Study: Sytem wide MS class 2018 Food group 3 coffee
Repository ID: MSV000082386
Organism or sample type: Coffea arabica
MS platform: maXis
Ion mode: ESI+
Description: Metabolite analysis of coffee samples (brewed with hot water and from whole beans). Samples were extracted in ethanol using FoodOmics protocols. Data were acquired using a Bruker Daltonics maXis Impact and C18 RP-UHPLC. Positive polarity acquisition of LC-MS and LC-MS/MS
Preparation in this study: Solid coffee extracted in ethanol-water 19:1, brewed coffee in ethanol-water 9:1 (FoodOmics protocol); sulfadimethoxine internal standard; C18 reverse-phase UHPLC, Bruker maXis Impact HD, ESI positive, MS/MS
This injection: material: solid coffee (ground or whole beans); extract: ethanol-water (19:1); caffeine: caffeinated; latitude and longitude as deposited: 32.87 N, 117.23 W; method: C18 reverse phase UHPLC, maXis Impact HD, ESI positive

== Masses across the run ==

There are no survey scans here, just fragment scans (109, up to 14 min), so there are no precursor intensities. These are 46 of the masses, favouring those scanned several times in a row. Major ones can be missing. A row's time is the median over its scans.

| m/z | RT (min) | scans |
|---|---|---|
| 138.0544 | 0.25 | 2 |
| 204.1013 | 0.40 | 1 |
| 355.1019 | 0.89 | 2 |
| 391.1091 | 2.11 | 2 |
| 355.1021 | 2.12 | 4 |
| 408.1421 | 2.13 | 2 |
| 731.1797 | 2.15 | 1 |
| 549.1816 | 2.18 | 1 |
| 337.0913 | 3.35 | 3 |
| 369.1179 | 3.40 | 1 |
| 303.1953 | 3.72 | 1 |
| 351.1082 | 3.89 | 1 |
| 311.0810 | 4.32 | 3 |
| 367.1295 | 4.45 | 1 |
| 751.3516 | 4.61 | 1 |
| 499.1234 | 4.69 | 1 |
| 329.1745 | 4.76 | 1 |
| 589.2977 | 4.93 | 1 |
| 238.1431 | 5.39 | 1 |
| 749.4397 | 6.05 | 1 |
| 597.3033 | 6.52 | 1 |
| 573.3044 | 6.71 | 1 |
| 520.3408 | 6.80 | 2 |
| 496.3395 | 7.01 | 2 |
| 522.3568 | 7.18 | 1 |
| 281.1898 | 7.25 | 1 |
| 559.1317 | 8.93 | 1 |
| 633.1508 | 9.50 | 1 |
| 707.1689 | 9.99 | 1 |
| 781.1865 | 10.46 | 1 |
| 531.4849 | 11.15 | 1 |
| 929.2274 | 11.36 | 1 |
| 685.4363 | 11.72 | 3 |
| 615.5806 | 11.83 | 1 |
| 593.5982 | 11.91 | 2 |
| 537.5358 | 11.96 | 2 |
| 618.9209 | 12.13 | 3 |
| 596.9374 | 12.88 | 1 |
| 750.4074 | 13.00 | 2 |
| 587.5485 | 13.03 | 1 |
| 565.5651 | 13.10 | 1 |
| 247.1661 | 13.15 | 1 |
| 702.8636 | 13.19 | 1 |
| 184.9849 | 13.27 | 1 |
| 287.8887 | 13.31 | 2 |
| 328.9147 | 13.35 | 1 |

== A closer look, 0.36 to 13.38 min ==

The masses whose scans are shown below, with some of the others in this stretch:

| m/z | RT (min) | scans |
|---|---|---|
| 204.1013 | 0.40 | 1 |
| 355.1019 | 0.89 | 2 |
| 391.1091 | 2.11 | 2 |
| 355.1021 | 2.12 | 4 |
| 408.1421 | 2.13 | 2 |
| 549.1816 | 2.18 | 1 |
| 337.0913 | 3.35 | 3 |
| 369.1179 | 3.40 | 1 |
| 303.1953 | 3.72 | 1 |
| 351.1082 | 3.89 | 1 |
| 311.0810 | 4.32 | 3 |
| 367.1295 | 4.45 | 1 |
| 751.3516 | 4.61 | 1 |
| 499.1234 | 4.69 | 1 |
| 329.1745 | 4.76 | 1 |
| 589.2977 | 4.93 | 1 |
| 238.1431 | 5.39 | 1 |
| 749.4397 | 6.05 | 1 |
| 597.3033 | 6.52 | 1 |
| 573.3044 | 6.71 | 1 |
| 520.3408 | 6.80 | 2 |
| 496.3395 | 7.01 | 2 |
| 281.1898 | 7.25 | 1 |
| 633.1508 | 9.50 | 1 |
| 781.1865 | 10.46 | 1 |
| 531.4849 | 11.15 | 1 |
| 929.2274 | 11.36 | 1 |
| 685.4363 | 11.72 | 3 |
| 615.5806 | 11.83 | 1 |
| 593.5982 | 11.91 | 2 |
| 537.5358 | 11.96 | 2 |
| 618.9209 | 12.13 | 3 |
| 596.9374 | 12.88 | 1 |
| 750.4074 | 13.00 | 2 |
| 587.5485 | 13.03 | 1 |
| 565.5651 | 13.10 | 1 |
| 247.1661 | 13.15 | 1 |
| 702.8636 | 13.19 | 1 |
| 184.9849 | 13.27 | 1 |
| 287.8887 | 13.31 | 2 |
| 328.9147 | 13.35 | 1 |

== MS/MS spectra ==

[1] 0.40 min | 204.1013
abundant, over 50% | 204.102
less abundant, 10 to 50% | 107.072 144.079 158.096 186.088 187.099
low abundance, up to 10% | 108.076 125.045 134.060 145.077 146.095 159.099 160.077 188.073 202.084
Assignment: Ion formula C12H14NO2+; adduct and structure open. This scan alone may not settle the call.
Assigned peaks: m/z 107.072 C7H9N+•; m/z 134.060 C8H8NO+ (C4H6O lost); m/z 146.095 C10H12N+ (C2H2O2 lost); m/z 158.096 C11H12N+ (CH2O2 lost); m/z 187.099 C12H13NO+•; m/z 204.102 C12H14NO2+ (precursor)

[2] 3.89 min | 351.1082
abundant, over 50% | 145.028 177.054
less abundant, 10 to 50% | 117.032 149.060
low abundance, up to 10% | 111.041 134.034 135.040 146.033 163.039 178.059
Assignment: Ion formula C17H19O8+; adduct and structure open. Class: Cinnamic acids and derivatives.
Assigned peaks: m/z 145.028 C9H5O2+; m/z 149.060 C9H9O2+; m/z 177.054 C10H9O3+

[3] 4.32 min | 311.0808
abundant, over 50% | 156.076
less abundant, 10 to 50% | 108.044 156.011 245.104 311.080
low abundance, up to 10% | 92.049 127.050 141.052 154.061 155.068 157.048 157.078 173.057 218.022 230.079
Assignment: [M+H]+ of C12H14N4O4S, probably Sulfadimethoxine, COc1cc(NS(=O)(=O)c2ccc(N)cc2)nc(OC)n1. Class: Benzene and substituted derivatives.
Chance of each structure for C12H14N4O4S [M+H]+: Sulfadimethoxine, COc1cc(NS(=O)(=O)c2ccc(N)cc2)nc(OC)n1 (0.79); sulphamoprine, COc1cc(OC)nc(NS(=O)(=O)c2ccc(N)cc2)n1 (0.09); Sulfadoxine, COc1ncnc(NS(=O)(=O)c2ccc(N)cc2)c1OC (0.05); something else (0.07)
Assigned peaks: m/z 92.049 C6H6N+; m/z 108.044 C6H6NO+; m/z 154.061 C6H8N3O2+; m/z 156.011 C6H6NO2S+; m/z 156.076 C6H10N3O2+; m/z 218.022 C6H8N3O4S+ (C6H7N lost); m/z 245.104 C12H13N4O2+ (H2O2S lost); m/z 311.080 C12H15N4O4S+ (precursor)

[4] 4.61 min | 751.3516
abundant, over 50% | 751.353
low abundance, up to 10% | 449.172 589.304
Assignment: Best ion formula, uncertain: C36H56NaO15+. This scan alone may not settle the call.

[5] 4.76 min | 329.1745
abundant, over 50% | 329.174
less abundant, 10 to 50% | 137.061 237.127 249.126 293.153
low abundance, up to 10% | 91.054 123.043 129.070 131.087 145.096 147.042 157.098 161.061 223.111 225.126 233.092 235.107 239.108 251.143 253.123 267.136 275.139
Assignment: Ion formula C20H25O4+; adduct and structure open. This scan alone may not settle the call.

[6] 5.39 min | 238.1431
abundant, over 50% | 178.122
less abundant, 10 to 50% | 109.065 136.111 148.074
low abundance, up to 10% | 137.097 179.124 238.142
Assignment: Ion C13H20NO3+, likely [M+H]+ of C13H19NO3; structure open.
Assigned peaks: m/z 109.065 C7H9O+; m/z 136.111 C9H14N+; m/z 178.122 C11H16NO+ (C2H4O2 lost); m/z 238.142 C13H20NO3+ (precursor)

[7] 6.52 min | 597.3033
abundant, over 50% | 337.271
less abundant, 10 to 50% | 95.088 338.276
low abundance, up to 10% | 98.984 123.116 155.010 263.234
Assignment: A weak lead: LPI 18:2, C27H49O12P, [M+H]+.
Assigned peaks: m/z 98.984 H4O4P+; m/z 123.116 C9H15+; m/z 155.010 C3H8O5P+; m/z 337.271 C21H37O3+

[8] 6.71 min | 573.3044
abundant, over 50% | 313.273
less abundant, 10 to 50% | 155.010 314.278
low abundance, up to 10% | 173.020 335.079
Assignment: Likely the lipid LPI 16:0 (C25H49O12P, [M+H]+).
Assigned peaks: m/z 155.010 C3H8O5P+; m/z 173.020 C3H10O6P+; m/z 313.273 C19H37O3+

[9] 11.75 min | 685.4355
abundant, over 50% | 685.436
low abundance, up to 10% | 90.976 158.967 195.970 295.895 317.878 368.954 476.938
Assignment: Ion formula C42H63NaO4P+; adduct and structure open. Another ion of the same compound would help confirm this.

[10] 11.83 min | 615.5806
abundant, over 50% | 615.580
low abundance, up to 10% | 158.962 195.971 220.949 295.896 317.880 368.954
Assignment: Ion formula C38H76N2NaO2+; adduct and structure open. Another ion of the same compound would help confirm this.

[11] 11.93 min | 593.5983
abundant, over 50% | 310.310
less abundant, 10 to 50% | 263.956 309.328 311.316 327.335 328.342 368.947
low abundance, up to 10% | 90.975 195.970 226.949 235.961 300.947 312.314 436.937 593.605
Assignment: Likely CCCCCCCCCCCCCCCCCC(=O)NCCNC(=O)CCCCCCCCCCCCCCCCC or a close isomer (C38H76N2O2, [M+H]+). Class: Fatty Acyls.
Assigned peaks: m/z 310.310 C20H40NO+; m/z 327.335 C20H43N2O+

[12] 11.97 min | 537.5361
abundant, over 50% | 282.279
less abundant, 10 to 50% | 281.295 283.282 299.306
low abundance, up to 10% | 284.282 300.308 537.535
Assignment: [M+H]+ of C34H68N2O2; a weak lead is N-[2-(hexadecanoylamino)ethyl]hexadecanamide, CCCCCCCCCCCCCCCC(=O)NCCNC(=O)CCCCCCCCCCCCCCC or something close to it. Class: Fatty Acyls.
Assigned peaks: m/z 281.295 C18H37N2+; m/z 282.279 C18H36NO+; m/z 299.306 C18H39N2O+; m/z 537.535 C34H69N2O2+ (precursor)

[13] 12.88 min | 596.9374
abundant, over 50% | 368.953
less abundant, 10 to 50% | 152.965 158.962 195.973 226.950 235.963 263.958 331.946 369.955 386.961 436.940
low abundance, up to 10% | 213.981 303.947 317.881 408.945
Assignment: Likely inorganic or metal-containing ion.

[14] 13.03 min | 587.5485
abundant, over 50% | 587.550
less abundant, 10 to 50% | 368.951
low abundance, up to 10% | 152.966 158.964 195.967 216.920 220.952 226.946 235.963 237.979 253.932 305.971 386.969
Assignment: Likely inorganic or metal-containing ion.

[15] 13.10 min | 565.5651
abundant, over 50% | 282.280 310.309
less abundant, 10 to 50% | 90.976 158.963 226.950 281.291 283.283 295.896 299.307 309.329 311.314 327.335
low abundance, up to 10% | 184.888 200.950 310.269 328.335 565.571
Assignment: [M+H]+ of C36H72N2O2; a weak lead is N-[2-(hexadecanoylamino)ethyl]octadecanamide, CCCCCCCCCCCCCCCCCC(=O)NCCNC(=O)CCCCCCCCCCCCCCC or something close to it. This scan alone may not settle the call.
Assigned peaks: m/z 282.280 C18H36NO+; m/z 310.309 C20H40NO+; m/z 327.335 C20H43N2O+; m/z 565.571 C36H73N2O2+ (precursor)

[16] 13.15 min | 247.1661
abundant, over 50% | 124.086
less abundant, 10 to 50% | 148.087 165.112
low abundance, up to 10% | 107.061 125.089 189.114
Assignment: Best ion formula, uncertain: C12H19N6+.
Assigned peaks: m/z 124.086 C6H10N3+; m/z 148.087 C8H10N3+ (C4H9N3 lost)

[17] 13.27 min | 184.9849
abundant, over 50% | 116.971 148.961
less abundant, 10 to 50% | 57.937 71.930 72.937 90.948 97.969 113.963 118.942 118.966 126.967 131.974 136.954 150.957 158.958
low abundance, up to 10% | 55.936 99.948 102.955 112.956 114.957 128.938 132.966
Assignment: Likely inorganic or metal-containing ion.

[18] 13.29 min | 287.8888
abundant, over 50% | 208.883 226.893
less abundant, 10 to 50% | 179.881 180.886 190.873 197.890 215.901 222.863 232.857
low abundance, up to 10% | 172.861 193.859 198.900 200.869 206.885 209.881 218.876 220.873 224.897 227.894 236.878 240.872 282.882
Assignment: Likely inorganic or metal-containing ion.

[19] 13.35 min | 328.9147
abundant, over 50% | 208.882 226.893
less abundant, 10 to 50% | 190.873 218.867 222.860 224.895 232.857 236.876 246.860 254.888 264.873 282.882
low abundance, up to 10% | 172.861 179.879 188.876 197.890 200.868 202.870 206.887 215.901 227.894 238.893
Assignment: Likely inorganic or metal-containing ion.

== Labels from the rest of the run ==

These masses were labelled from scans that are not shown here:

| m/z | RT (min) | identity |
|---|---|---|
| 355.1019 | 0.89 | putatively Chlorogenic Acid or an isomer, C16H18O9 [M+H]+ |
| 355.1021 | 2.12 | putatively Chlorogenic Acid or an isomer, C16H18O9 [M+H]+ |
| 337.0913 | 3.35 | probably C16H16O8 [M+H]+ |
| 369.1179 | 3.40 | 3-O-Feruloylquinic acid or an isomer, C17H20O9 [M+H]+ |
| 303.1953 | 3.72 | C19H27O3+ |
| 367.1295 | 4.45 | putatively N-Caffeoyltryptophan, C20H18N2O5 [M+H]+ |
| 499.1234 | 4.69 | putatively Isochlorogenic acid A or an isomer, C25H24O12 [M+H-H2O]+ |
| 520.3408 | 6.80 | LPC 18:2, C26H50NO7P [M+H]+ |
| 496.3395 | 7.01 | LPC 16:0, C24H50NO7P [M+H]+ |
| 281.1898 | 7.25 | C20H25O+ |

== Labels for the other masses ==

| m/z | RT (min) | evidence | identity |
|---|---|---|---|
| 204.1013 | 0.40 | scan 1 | probably C12H14NO2+ |
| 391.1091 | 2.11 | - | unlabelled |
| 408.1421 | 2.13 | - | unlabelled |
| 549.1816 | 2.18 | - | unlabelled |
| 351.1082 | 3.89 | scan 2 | C17H19O8+ |
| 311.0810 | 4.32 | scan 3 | likely Sulfadimethoxine, C12H14N4O4S [M+H]+, often an added standard |
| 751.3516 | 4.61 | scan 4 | tentatively C36H56NaO15+ |
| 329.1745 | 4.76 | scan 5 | probably C20H25O4+ |
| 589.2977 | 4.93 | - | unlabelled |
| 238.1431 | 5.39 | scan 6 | probably C13H19NO3 [M+H]+ |
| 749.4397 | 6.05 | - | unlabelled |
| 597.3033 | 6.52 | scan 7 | tentatively LPI 18:2, C27H49O12P [M+H]+ |
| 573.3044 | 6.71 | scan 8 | likely LPI 16:0, C25H49O12P [M+H]+ |
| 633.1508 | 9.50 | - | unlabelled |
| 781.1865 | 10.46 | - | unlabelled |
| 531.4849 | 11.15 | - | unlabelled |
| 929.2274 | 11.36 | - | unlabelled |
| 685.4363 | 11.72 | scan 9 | probably C42H63NaO4P+ |
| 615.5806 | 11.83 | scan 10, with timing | probably [M+Na]+ of the molecule that gives 593.5982 (C38H76N2O2), usually a lab contaminant |
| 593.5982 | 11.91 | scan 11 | likely CCCCCCCCCCCCCCCCCC(=O)NCCNC(=O)CCCCCCCCCCCCCCCCC or an isomer, C38H76N2O2 [M+H]+, usually a lab contaminant |
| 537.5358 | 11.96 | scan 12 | tentatively N-[2-(hexadecanoylamino)ethyl]hexadecanamide or an isomer, C34H68N2O2 [M+H]+, usually a lab contaminant |
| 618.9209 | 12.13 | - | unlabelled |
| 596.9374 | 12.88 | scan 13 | probably an inorganic or metal-containing ion |
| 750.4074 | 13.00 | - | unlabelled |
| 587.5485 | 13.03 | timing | probably [M+Na]+ of the molecule that gives 565.5651 (tentatively N-[2-(hexadecanoylamino)ethyl]octadecanamide or an isomer), usually a lab contaminant |
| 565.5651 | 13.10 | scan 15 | tentatively N-[2-(hexadecanoylamino)ethyl]octadecanamide or an isomer, C36H72N2O2 [M+H]+, usually a lab contaminant |
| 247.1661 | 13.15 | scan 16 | tentatively C12H19N6+ |
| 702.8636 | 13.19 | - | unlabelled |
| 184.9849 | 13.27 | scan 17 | probably an inorganic or metal-containing ion |
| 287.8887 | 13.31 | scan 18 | probably an inorganic or metal-containing ion |
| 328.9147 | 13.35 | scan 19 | probably an inorganic or metal-containing ion |

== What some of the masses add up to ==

- At 11.91 min, 2 masses probably come from one molecule, likely CCCCCCCCCCCCCCCCCC(=O)NCCNC(=O)CCCCCCCCCCCCCCCCC or an isomer (C38H76N2O2), usually a lab contaminant: 593.5982 [M+H]+ and 615.5806 [M+Na]+.
- At 13.10 min, 2 masses probably come from one molecule, tentatively N-[2-(hexadecanoylamino)ethyl]octadecanamide or an isomer (C36H72N2O2), usually a lab contaminant: 565.5651 [M+H]+ and 587.5485 [M+Na]+.